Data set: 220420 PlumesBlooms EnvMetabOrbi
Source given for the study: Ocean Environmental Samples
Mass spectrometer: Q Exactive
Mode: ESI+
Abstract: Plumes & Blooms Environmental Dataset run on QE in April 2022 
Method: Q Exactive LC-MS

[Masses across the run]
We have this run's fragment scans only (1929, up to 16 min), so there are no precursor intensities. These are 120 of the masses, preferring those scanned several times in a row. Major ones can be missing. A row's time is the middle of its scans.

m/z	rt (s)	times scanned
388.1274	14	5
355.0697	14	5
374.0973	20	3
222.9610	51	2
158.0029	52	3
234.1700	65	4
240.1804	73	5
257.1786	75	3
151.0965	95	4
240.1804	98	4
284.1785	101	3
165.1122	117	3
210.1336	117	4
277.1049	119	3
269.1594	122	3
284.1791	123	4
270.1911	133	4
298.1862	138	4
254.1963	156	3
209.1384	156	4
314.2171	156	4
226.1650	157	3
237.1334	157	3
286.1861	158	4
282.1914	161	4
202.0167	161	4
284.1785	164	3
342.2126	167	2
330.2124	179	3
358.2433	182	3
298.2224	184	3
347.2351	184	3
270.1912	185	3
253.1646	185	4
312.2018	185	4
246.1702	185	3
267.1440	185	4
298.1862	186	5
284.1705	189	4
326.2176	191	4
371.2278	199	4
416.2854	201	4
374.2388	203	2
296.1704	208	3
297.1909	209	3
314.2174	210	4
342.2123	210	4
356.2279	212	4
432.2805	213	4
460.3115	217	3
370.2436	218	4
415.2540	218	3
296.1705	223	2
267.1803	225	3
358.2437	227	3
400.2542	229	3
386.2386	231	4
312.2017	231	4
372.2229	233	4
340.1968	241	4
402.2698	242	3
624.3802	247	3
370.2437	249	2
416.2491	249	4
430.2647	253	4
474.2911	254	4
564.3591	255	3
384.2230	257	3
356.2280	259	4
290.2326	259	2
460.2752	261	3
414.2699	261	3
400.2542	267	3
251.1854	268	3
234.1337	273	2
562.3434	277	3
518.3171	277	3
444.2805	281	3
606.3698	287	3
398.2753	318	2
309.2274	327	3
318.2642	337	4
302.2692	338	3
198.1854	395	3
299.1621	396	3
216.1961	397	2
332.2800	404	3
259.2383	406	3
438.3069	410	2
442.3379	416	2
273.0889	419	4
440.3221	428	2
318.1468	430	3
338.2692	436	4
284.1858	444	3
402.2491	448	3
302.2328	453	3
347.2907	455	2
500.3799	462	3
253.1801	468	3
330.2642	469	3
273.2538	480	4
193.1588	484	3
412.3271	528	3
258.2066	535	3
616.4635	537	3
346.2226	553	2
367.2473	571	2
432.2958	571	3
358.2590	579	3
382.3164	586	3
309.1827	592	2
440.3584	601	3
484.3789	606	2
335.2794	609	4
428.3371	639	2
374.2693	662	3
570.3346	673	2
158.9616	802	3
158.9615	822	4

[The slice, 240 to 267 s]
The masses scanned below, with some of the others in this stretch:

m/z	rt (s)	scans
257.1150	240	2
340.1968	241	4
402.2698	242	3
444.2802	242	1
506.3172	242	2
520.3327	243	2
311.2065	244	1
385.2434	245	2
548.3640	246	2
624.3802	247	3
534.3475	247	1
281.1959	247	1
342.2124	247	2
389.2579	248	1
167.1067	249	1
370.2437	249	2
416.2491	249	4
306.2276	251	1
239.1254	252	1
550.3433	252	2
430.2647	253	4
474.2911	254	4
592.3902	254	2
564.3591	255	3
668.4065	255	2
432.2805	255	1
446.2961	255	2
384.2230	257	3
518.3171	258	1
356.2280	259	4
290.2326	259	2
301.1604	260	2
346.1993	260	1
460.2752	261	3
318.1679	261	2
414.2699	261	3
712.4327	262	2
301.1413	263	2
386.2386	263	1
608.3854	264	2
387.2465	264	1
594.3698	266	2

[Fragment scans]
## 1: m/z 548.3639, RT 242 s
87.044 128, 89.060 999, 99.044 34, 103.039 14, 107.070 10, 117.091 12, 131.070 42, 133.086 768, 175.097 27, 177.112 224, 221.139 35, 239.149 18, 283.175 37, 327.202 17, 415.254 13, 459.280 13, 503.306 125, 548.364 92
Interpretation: Likely formula C24H50O12 ([M+NH4]+, ion C24H54NO12+). Likely class: Organooxygen compounds.
Ranked candidates for C24H50O12 [M+NH4]+:
  CCOCCOCCOCCOCCOCCOCCOCCOCCOCCOCCOCCO (in silico) (0.13)
  not listed (0.87)

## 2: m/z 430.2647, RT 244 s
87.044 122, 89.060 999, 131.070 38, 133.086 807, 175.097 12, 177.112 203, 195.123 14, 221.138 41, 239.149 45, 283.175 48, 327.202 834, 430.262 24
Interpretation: Likely formula C18H36O10 ([M+NH4]+, ion C18H40NO10+). Likely class: Organooxygen compounds.
Ranked candidates for C18H36O10 [M+NH4]+:
  COC(=O)CCOCCOCCOCCOCCOCCOCCOCCO (0.10)
  O=C(O)CCCOCCOCCOCCOCCOCCOCCOCCO (in silico) (0.06)
  CC(=O)C(O)COCCOCCOCCOCCOCCOCCOCCO (in silico) (0.03)
  not listed (0.81)

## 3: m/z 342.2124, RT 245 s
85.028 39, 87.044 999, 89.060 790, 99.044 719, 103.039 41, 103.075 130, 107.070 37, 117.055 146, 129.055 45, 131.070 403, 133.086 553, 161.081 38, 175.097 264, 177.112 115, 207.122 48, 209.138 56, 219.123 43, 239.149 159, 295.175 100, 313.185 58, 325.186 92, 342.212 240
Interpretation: Likely formula C14H28O8 ([M+NH4]+, ion C14H32NO8+).
Ranked candidates for C14H28O8 [M+NH4]+:
  COC(=O)CCOCCOCCOCCOCCOCCO (0.23)
  not listed (0.77)

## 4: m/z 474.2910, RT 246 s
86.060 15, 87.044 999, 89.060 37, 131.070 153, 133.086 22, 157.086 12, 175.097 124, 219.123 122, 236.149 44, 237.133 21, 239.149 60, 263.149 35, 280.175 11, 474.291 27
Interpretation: Likely formula C20H40O11 ([M+NH4]+, ion C20H44NO11+). Likely class: Organooxygen compounds.
Ranked candidates for C20H40O11 [M+NH4]+:
  CC(=O)OCCOCCOCCOCCOCCOCCOCCOCCOCCO (in silico) (0.23)
  not listed (0.77)

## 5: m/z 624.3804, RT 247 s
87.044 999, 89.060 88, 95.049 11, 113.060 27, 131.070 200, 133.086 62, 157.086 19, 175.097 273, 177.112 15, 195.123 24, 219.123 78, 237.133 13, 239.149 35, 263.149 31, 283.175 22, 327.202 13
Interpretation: Low-mass fragments fit 131.070 C6H11O3+, 89.060 C4H9O2+, 87.044 C4H7O2+. Tentative formulas, best first: C30H60NO8P2+ 0.09.

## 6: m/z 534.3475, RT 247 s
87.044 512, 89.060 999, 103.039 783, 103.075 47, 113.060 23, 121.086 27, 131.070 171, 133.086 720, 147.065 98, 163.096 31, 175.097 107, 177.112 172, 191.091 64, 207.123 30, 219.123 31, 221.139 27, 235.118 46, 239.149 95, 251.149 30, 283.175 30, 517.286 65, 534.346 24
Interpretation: Likely formula C23H48O12 ([M+NH4]+, ion C23H52NO12+). Likely class: Organooxygen compounds.
Ranked candidates for C23H48O12 [M+NH4]+:
  COCCOCCOCCOCCOCCOCCOCCOCCOCCOCCOCCO (0.43)
  CC(O)COCCOCCOCCOCCOCCOCCOCCOCCOCCOCCO (0.04)
  not listed (0.53)

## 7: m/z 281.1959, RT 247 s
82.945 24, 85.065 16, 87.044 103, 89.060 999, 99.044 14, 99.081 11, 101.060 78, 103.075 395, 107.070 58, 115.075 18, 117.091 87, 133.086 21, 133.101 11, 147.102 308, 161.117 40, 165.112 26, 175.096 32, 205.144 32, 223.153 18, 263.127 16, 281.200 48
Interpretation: Likely formula C13H28O6 ([M+H]+, ion C13H29O6+). Likely class: Organooxygen compounds.

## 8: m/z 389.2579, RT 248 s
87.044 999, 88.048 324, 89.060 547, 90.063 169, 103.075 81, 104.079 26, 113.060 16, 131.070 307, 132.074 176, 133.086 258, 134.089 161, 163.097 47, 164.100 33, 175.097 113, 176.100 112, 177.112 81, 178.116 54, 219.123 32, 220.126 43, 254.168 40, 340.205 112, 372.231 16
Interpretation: Tentatively Octaethylene glycol, OCCOCCOCCOCCOCCOCCOCCOCCO or a related isomer (C16H34O9, [M+NH4]+). What was isolated is the M+1 isotope of that ion.

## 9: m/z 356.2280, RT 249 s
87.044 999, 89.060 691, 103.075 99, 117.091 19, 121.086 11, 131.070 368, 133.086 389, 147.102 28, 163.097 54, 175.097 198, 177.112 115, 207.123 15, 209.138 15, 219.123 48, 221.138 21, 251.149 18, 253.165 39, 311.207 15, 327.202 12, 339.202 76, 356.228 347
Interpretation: Likely formula C15H30O8 ([M+NH4]+, ion C15H34NO8+).
Ranked candidates for C15H30O8 [M+NH4]+:
  COCCOCCOCCOCCOCCOCCC(=O)OC (0.31)
  COCCOCCOCCOCCOCCOCCOCC=O (0.04)
  not listed (0.65)

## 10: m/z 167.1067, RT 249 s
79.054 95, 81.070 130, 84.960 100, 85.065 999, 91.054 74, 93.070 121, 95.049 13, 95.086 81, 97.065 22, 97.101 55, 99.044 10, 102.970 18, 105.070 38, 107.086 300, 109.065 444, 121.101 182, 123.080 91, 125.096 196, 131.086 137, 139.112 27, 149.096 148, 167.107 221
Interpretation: Ion formula C10H15O2+; adduct and structure open.

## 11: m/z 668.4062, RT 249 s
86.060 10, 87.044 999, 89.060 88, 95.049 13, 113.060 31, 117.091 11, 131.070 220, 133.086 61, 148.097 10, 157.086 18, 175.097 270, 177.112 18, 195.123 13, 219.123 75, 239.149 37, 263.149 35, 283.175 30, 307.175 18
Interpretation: Low-mass fragments fit 131.070 C6H11O3+, 89.060 C4H9O2+, 87.044 C4H7O2+. Tentative formulas, best first: C32H64NO9P2+ 0.23.

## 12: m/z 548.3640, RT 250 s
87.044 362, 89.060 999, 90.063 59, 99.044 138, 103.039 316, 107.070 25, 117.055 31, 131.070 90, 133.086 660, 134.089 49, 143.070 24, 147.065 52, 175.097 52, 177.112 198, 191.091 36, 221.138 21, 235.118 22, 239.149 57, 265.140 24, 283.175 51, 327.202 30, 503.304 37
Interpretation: Likely formula C24H50O12 ([M+NH4]+, ion C24H54NO12+). Likely class: Organooxygen compounds.

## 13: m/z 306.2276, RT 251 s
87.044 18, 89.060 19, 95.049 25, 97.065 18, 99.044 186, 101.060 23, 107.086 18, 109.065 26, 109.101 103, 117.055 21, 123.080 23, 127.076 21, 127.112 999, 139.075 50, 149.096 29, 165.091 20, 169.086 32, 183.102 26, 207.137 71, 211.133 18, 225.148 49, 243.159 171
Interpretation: Best ion formula, uncertain: C15H32NO5+.

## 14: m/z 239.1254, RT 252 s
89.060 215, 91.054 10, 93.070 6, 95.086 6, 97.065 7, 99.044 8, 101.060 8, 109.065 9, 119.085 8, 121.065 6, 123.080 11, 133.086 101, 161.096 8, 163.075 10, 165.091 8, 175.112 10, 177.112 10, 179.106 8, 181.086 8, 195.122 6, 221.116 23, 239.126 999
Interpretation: Likely formula C11H20O4 ([M+Na]+, ion C11H20NaO4+).

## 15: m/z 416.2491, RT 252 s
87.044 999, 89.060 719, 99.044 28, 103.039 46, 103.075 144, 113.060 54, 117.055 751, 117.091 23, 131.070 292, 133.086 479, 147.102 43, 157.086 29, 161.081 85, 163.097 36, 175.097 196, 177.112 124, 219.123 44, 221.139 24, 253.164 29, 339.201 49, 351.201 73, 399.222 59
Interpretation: Likely formula C17H34O10 ([M+NH4]+, ion C17H38NO10+).
Ranked candidates for C17H34O10 [M+NH4]+:
  COC(=O)COCCOCCOCCOCCOCCOCCOCCO (0.21)
  O=COCCOCCOCCOCCOCCOCCOCCOCCO (in silico) (0.10)
  O=C(O)CCOCCOCCOCCOCCOCCOCCOCCO (0.05)
  not listed (0.64)

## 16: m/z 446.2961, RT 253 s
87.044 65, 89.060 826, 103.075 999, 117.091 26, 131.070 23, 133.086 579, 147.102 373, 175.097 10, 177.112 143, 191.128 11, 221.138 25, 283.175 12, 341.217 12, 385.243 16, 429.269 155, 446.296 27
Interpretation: Likely formula C19H40O10 ([M+NH4]+, ion C19H44NO10+). Likely class: Organooxygen compounds.
Ranked candidates for C19H40O10 [M+NH4]+:
  nonaethylene glycol monomethyl ether, COCCOCCOCCOCCOCCOCCOCCOCCOCCO (0.50)
  not listed (0.50)

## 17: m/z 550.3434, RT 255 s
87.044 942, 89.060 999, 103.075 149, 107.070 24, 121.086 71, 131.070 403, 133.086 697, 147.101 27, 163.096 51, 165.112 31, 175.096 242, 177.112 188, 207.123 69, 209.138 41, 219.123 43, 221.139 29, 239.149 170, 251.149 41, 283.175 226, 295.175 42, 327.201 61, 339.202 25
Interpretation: Likely formula C23H48O13 ([M+NH4]+, ion C23H52NO13+).

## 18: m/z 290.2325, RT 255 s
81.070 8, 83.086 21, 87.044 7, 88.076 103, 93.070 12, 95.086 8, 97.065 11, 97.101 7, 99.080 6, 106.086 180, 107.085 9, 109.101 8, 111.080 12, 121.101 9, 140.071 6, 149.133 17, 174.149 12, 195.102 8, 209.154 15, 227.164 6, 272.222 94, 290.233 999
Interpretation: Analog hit: a known compound | O=C(CCCCCCCCCO)N(CCO)CCO | [M+H]+ | delta +14.0157 | +CH2. Ion C15H32NO4+, neutral C15H31NO4. The scaffold is a hypothesis.

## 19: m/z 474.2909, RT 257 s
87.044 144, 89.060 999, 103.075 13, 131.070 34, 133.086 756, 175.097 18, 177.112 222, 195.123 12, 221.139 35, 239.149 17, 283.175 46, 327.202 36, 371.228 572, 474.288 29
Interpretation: Likely formula C20H40O11 ([M+NH4]+, ion C20H44NO11+).
Ranked candidates for C20H40O11 [M+NH4]+:
  O=C(O)CCCOCCOCCOCCOCCOCCOCCOCCOCCO (in silico) (0.07)
  COC(=O)CCOCCOCCOCCOCCOCCOCCOCCOCCO (0.06)
  not listed (0.87)

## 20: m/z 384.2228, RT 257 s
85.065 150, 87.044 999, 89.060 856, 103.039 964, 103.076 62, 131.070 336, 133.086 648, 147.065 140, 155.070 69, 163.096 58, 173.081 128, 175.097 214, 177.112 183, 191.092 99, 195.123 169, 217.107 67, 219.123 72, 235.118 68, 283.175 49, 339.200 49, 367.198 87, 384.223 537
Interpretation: Likely formula C16H30O9 ([M+NH4]+, ion C16H34NO9+).
Ranked candidates for C16H30O9 [M+NH4]+:
  O=C1COCCOCCOCCOCCOCCOCCOCCO1 (in silico) (0.19)
  not listed (0.81)

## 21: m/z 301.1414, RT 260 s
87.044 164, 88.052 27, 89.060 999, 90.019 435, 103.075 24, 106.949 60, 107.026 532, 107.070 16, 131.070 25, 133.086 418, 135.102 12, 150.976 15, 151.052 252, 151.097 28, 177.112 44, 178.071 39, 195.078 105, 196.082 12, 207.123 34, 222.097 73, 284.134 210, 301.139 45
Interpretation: Likely formula C12H25ClO6 ([M+H]+, ion C12H26ClO6+). Likely class: Organooxygen compounds.
Ranked candidates for C12H25ClO6 [M+H]+:
  OCCOCCOCCOCCOCCOCCCl (0.48)
  not listed (0.52)

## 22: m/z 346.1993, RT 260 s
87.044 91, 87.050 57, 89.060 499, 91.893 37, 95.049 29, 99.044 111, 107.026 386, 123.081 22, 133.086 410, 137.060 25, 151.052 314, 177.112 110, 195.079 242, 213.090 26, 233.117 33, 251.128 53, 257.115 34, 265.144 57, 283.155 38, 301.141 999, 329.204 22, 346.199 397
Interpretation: Losses from the precursor: C2H7N to 301.141. Low-mass fragments fit 99.044 C5H7O2+, 89.060 C4H9O2+, 87.044 C4H7O2+. Commonly read as 89.060 (polyethylene glycol unit), though other structures fit.

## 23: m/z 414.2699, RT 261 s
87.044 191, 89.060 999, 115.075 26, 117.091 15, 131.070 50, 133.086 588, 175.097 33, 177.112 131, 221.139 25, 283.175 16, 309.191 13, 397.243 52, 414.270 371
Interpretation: Ion formula C18H40NO9+; adduct and structure open. Likely class: Organooxygen compounds.
Ranked candidates:
  C=COCCOCCOCCOCCOCCOCCOCCOCCO as [M+NH4]+ (0.45)
  NCCOCCOCCOCCOCCOCCOCCOCCOCCO as [M+H]+ (0.21)
  CCCC(=O)OCCOCCOCCOCCOCCOCCOCCO as [M+NH4]+ (0.04)
  not listed (0.30)

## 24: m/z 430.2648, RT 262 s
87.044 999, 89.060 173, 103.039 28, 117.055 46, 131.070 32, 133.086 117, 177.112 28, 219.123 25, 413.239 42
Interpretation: Likely formula C18H36O10 ([M+NH4]+, ion C18H40NO10+).
Ranked candidates for C18H36O10 [M+NH4]+:
  CC(=O)OCCOCCOCCOCCOCCOCCOCCOCCO (in silico) (0.19)
  OCCOCCOCCOC=COCCOCCOCCOCCOCCO (0.04)
  not listed (0.77)

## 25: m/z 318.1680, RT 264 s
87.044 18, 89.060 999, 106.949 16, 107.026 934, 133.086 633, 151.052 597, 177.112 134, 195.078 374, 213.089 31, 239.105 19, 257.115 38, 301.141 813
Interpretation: Appears at about the same time as scan 21, and together they fit one molecule, C12H25ClO6, as [M+H]+ there and [M+NH4]+ here. Losses from the precursor: NH3 to 301.141. [M+NH4]+ of C12H25ClO6; best candidate, uncertain: OCCOCCOCCOCCOCCOCCCl.
Ranked candidates for C12H25ClO6 [M+NH4]+:
  OCCOCCOCCOCCOCCOCCCl (0.55)
  not listed (0.45)

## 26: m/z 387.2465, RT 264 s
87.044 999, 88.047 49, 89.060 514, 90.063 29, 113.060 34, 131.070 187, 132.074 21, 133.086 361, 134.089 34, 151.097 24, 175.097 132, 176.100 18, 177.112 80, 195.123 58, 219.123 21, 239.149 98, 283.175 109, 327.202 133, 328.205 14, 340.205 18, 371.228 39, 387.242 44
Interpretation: Low-mass fragments fit 131.070 C6H11O3+, 89.060 C4H9O2+, 87.044 C4H7O2+. Commonly read as 89.060 (polyethylene glycol unit), though other structures fit.

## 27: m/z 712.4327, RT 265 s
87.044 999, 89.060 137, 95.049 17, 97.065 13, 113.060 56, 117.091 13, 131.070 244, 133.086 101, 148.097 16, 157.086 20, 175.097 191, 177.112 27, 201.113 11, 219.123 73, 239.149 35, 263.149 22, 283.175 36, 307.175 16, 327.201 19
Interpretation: Low-mass fragments fit 131.070 C6H11O3+, 113.060 C6H9O2+, 89.060 C4H9O2+, 87.044 C4H7O2+.

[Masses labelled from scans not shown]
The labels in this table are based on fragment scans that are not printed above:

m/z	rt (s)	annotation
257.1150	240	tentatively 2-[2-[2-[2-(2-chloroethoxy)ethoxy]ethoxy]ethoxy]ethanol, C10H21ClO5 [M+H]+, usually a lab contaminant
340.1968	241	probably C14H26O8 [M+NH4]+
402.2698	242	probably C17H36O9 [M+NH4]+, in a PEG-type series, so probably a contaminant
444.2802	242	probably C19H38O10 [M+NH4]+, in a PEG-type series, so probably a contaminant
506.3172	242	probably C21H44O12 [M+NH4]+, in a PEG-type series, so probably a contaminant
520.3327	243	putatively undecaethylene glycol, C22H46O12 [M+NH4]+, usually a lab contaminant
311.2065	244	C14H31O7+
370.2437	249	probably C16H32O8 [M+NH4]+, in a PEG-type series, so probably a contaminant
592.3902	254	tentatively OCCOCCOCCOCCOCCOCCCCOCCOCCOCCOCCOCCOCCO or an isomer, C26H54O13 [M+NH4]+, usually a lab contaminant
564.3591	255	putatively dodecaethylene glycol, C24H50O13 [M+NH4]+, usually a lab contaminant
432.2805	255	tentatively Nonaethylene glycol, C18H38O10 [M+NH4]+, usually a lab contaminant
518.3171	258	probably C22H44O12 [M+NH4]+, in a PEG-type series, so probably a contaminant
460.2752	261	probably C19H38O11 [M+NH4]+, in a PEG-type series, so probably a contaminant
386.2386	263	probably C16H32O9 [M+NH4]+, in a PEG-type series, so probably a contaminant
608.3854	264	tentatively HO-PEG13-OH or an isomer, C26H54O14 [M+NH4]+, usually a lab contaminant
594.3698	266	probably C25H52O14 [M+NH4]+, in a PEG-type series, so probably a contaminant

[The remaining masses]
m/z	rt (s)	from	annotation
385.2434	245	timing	probably [M+H]+ of the molecule that gives 402.2698 (C17H36O9), in a PEG-type series, so probably a contaminant
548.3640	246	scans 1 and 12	probably C24H50O12 [M+NH4]+, in a PEG-type series, so probably a contaminant
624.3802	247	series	probably an ethoxylated polymer, in a series with steps of C2H4O
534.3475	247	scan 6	probably C23H48O12 [M+NH4]+, in a PEG-type series, so probably a contaminant
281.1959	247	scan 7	probably C13H28O6 [M+H]+
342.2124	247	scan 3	probably C14H28O8 [M+NH4]+, in a PEG-type series, so probably a contaminant
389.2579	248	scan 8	perhaps an isotope peak of C16H38NO9+
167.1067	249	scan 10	C10H15O2+
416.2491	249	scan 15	probably C17H34O10 [M+NH4]+, in a PEG-type series, so probably a contaminant
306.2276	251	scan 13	tentatively C15H32NO5+
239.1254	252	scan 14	probably C11H20O4 [M+Na]+
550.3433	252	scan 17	probably C23H48O13 [M+NH4]+, in a PEG-type series, so probably a contaminant
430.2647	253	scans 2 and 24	probably C18H36O10 [M+NH4]+, in a PEG-type series, so probably a contaminant
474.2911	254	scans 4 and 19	probably C20H40O11 [M+NH4]+, in a PEG-type series, so probably a contaminant
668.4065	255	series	probably an ethoxylated polymer, in a series with steps of C2H4O
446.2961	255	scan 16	probably C19H40O10 [M+NH4]+, in a PEG-type series, so probably a contaminant
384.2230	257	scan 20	probably C16H30O9 [M+NH4]+
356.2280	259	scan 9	probably C15H30O8 [M+NH4]+, in a PEG-type series, so probably a contaminant
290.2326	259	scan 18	probably C15H31NO4 [M+H]+
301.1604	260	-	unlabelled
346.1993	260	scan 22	unlabelled
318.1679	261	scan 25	tentatively OCCOCCOCCOCCOCCOCCCl, C12H25ClO6 [M+NH4]+, usually a lab contaminant
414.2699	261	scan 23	C18H40NO9+, in a PEG-type series, so probably a contaminant
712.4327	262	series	probably an ethoxylated polymer, in a series with steps of C2H4O
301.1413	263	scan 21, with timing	probably [M+H]+ of the molecule that gives 318.1679 (tentatively OCCOCCOCCOCCOCCOCCCl), usually a lab contaminant
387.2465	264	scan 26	unlabelled

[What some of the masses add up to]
- At 242 s, 2 masses probably come from one molecule, C17H36O9, in a PEG-type series, so probably a contaminant: 402.2698 [M+NH4]+ and 385.2434 [M+H]+.
- At 261 s, 2 masses probably come from one molecule, tentatively OCCOCCOCCOCCOCCOCCCl (C12H25ClO6), usually a lab contaminant: 318.1679 [M+NH4]+ and 301.1413 [M+H]+.